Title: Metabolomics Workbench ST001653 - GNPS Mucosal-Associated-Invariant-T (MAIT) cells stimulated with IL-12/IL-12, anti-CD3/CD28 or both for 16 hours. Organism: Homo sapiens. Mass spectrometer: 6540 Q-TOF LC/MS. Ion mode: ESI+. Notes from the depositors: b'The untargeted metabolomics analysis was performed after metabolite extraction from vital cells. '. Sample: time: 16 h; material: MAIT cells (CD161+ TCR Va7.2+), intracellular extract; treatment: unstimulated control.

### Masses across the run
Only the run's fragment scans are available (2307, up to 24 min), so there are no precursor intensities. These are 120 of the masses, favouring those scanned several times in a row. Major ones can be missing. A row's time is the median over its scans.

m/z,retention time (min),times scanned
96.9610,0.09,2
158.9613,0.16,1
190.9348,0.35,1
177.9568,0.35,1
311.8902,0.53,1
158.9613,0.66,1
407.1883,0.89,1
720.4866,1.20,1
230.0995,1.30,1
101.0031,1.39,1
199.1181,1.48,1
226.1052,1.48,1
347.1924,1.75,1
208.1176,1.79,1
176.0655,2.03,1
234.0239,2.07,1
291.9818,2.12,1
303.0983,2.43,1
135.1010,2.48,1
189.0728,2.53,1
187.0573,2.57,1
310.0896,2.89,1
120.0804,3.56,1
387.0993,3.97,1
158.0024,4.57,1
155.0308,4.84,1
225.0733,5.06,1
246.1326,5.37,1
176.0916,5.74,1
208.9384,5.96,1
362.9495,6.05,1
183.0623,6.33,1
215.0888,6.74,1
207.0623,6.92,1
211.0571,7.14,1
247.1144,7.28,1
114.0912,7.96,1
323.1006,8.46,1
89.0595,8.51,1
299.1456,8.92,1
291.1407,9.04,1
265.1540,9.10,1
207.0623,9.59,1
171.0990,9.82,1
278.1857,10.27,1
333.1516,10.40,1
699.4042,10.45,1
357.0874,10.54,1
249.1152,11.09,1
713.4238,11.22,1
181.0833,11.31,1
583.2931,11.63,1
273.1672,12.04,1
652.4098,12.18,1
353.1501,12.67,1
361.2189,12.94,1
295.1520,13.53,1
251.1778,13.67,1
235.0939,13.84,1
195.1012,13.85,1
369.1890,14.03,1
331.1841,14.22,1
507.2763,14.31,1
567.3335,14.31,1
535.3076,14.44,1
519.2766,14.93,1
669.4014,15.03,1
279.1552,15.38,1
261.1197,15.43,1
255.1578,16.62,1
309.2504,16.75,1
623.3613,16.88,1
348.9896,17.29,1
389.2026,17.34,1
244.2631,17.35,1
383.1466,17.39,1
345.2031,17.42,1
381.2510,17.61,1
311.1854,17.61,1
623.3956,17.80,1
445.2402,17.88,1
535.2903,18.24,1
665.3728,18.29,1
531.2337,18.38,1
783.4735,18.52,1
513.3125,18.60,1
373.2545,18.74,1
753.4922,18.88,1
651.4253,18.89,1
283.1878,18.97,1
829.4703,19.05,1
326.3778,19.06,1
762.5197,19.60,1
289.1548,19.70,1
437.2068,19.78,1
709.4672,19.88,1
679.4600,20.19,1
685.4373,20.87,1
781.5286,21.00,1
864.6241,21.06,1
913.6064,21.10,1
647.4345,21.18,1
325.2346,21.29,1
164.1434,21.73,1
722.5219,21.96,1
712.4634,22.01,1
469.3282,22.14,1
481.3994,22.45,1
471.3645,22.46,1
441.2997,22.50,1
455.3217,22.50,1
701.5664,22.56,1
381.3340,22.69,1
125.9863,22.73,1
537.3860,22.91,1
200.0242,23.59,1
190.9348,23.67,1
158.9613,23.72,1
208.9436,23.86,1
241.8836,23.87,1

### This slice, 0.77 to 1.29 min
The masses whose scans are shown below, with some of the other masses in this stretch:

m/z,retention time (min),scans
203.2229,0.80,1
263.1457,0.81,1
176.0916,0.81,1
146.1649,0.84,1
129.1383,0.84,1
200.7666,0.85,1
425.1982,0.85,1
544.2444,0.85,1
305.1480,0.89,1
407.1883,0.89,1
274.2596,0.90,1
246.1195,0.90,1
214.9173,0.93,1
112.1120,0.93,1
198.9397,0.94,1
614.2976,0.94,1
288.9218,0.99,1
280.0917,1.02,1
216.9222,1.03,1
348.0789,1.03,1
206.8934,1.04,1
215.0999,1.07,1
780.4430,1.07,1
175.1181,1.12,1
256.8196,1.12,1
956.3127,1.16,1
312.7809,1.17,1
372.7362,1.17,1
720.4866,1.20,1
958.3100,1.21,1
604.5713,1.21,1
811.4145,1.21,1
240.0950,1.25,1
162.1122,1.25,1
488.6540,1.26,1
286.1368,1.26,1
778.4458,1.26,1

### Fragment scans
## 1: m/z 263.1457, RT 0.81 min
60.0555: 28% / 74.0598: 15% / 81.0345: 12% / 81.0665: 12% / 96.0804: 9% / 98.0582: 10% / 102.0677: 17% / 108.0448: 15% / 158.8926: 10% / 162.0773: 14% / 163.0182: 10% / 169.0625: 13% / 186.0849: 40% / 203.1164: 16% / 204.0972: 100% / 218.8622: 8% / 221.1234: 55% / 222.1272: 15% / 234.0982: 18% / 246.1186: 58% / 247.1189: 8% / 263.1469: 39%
[M+H]+ of C8H18N6O4, probably Streptidine, NC(N)=NC1C(O)C(O)C(O)C(N=C(N)N)C1O. (p = 0.71).
Assigned peaks: m/z 263.1469 precursor | m/z 246.1186 C8H16N5O4+ loss of NH3 | m/z 221.1234 C7H17N4O4+ loss of CH2N2 | m/z 204.0972 C7H14N3O4+ (piece *C1C(O)C(O)C(O)C(N=C(N)N)C1O) | m/z 162.0773 C7H8N5+ | m/z 74.0598 C3H8NO+
Ranked candidates for C8H18N6O4 [M+H]+: Streptidine, NC(N)=NC1C(O)C(O)C(O)C(N=C(N)N)C1O, p=71% | not listed, p=29%

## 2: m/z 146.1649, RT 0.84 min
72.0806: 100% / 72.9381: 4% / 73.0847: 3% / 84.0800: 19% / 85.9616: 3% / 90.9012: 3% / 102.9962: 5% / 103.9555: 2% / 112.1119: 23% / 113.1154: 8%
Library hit: spermidine; C7H19N3; [M+H]+; NCCCCNCCCN. Compound class: Organic nitrogen compounds > Organonitrogen compounds.
Assigned peaks: m/z 72.0806 C4H10N+ (piece *CCCCN)

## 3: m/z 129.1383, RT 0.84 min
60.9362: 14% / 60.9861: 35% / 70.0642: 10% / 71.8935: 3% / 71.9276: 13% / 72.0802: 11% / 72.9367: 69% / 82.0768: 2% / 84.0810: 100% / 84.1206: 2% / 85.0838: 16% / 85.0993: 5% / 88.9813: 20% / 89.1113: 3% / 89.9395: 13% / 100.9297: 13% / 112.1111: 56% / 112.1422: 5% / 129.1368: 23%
The ion is C7H17N2+. May be an in-source fragment. Much of the strong signal is not assigned to this ion.

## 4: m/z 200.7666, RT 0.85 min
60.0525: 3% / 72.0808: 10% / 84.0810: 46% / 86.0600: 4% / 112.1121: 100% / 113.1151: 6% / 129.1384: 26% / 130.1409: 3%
No confident match or formula.

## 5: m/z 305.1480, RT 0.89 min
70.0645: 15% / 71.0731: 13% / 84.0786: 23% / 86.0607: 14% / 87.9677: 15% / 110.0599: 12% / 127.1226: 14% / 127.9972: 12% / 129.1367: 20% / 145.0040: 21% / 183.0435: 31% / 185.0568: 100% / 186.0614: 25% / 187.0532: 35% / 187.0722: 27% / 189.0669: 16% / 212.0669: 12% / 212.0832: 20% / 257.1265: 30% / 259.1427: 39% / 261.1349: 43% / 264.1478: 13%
Neutral losses: CH2O2 to 259.1427. Low-mass fragments fit 127.1226 C7H15N2+, 86.0607 C4H8NO+, 70.0645 C4H8N+.

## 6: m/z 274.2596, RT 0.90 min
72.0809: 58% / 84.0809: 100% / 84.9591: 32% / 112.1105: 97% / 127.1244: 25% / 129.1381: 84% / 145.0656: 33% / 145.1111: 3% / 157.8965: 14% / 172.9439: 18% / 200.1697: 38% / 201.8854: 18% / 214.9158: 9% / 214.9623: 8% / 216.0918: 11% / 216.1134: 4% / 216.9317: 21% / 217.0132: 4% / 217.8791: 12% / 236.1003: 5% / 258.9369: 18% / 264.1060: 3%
Ion formula probably C13H32N5O+.

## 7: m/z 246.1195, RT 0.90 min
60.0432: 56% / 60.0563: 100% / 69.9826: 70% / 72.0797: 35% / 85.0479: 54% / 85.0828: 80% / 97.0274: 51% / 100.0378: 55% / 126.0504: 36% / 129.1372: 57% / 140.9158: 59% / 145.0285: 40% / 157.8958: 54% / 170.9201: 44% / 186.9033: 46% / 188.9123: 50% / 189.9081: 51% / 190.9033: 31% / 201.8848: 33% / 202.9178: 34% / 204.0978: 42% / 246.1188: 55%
Ion formula probably C8H16N5O4+. This ion alone may not settle the call. Much of the strong signal is not assigned to this ion.

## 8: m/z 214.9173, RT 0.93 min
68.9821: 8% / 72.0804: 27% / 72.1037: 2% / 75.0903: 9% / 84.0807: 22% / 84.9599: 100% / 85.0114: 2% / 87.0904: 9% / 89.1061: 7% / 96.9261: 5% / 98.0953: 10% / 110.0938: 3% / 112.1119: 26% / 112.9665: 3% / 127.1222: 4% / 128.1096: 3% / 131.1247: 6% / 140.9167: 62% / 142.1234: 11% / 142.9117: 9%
Neutral losses: C2H2O3 to 140.9167.

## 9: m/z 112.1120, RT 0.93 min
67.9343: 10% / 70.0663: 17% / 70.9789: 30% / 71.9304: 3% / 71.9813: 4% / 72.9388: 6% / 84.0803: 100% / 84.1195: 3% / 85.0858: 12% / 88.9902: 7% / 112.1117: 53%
The ion is C7H14N+. (p = 1.00).
Assigned peaks: m/z 112.1117 precursor | m/z 84.0803 C5H10N+ loss of C2H4
Ranked candidates for C7H14N [M]+: 4-azoniaspiro[3.4]octane, C1CC[N+]2(C1)CCC2, p=30% | 1-ethyl-1-azoniabicyclo[3.1.0]hexane, CC[N+]12CCCC1C2, p=5% | not listed, p=65%

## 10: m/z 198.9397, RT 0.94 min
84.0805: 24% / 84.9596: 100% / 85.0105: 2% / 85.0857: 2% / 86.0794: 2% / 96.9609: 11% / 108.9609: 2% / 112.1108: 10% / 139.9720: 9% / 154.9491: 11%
Likely inorganic or metal-containing ion. (p = 0.65)

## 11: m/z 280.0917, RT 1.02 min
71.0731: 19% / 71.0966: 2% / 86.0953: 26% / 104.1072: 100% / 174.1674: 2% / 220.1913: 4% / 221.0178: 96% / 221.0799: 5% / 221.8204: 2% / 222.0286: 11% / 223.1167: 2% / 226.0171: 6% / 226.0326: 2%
[M+Na]+ of C8H20NO6P: Glycero-3-phosphocholine, C[N+](C)(C)CCOP(=O)([O-])OCC(O)CO. (p = 0.97). Class: Glycerophospholipids.
Assigned peaks: m/z 221.0178 C5H11NaO6P+ (piece *CCOP(=O)([O-])OCC(O)CO) | m/z 104.1072 C5H14NO+ choline | m/z 86.0953 C5H12N+
Ranked candidates for C8H20NO6P [M+Na]+: Glycero-3-phosphocholine, C[N+](C)(C)CCOP(=O)([O-])OCC(O)CO, p=97% | not listed, p=3%

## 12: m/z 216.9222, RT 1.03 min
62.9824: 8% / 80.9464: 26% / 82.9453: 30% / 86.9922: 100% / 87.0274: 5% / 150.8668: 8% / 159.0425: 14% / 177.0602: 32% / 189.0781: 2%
Probably not a sample metabolite as such: salt cluster ion, C2O2ClF3Na3+. A better scan would help confirm this. (p = 0.95)

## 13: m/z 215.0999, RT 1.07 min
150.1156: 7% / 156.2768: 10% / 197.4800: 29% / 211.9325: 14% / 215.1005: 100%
The ion is C7H16N2NaO4+. This ion alone may not settle the call.

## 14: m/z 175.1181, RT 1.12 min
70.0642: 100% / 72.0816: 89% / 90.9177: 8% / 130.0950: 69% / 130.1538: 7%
Tentatively Arginine, NC(N)=NCCCC(N)C(=O)O (C6H14N4O2, [M+H]+). (p = 0.66).
Assigned peaks: m/z 72.0816 C4H10N+ | m/z 70.0642 C4H8N+
Ranked candidates for C6H14N4O2 [M+H]+: Arginine, NC(N)=NCCCC(N)C(=O)O, p=66% | not listed, p=34%

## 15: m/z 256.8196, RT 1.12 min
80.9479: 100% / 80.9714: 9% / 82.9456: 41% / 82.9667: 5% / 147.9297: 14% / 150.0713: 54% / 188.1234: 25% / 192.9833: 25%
Likely inorganic or metal-containing ion. (p = 0.65)

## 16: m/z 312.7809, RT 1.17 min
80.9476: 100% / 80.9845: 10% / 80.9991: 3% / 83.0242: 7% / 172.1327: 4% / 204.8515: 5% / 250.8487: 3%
Likely inorganic or metal-containing ion. (p = 0.65)

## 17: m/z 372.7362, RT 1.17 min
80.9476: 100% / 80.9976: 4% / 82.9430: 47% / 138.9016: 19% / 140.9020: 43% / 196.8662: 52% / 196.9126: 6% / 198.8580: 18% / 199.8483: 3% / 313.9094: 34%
Likely inorganic or metal-containing ion. (p = 0.80)

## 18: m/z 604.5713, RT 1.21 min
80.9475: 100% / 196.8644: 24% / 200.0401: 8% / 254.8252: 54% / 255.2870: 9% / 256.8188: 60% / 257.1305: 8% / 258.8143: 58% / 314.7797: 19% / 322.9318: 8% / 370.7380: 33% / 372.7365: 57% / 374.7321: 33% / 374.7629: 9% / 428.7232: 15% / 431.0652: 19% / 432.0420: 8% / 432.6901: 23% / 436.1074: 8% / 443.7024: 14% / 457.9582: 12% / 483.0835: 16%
Likely inorganic or metal-containing ion. (p = 0.65)

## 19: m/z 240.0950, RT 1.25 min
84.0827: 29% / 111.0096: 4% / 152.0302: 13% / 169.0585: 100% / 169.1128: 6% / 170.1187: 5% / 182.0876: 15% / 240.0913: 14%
[M+Na]+ of C8H15N3O4; a weak lead is Alanyl-l-glutamine, CC(N)C(=O)NC(CCC(N)=O)C(=O)O or something close to it. (p = 0.52).
Assigned peaks: m/z 169.0585 C5H10N2NaO3+ loss of C3H5NO

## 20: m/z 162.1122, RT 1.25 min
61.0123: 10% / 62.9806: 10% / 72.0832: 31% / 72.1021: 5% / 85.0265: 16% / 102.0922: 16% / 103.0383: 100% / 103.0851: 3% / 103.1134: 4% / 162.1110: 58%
The ion is C7H16NO3+. (p = 1.00).
Assigned peaks: m/z 162.1110 precursor | m/z 103.0383 C4H7O3+ loss of C3H9N

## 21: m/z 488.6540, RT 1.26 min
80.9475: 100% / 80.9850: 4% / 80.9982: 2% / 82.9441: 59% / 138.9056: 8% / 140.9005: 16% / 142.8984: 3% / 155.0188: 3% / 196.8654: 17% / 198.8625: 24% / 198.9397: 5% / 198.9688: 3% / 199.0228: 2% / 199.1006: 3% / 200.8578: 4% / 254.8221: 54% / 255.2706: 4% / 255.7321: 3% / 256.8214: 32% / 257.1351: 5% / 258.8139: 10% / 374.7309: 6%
Likely inorganic or metal-containing ion. (p = 0.80)

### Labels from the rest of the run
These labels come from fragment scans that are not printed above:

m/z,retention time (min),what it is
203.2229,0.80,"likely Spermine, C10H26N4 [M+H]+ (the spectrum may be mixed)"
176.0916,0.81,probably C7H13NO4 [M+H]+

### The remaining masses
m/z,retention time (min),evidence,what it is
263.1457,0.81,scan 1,"likely Streptidine, C8H18N6O4 [M+H]+"
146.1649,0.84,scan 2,"putatively spermidine, C7H19N3 [M+H]+"
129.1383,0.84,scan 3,probably C7H17N2+ (the spectrum may be mixed)
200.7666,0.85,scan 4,not assigned
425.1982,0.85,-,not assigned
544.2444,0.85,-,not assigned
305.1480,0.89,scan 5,not assigned
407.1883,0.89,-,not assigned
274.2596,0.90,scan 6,tentatively C13H32N5O+
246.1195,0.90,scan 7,tentatively C8H16N5O4+ (the spectrum may be mixed)
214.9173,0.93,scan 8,not assigned
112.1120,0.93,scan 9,C7H14N+
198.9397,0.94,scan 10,probably an inorganic or metal-containing ion
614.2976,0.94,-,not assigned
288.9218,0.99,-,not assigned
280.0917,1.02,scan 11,"Glycero-3-phosphocholine, C8H20NO6P [M+Na]+"
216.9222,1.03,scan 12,probably a salt cluster ion
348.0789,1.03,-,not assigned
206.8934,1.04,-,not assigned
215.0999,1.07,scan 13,probably C7H16N2NaO4+
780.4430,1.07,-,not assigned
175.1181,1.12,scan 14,"tentatively Arginine, C6H14N4O2 [M+H]+"
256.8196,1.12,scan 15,probably an inorganic or metal-containing ion
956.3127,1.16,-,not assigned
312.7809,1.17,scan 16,probably an inorganic or metal-containing ion
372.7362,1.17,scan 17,probably an inorganic or metal-containing ion
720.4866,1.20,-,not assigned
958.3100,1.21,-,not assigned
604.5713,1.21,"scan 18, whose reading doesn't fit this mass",not assigned
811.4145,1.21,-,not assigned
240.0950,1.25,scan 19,"tentatively Alanyl-l-glutamine or an isomer, C8H15N3O4 [M+Na]+"
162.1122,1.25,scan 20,C7H16NO3+
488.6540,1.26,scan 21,probably an inorganic or metal-containing ion
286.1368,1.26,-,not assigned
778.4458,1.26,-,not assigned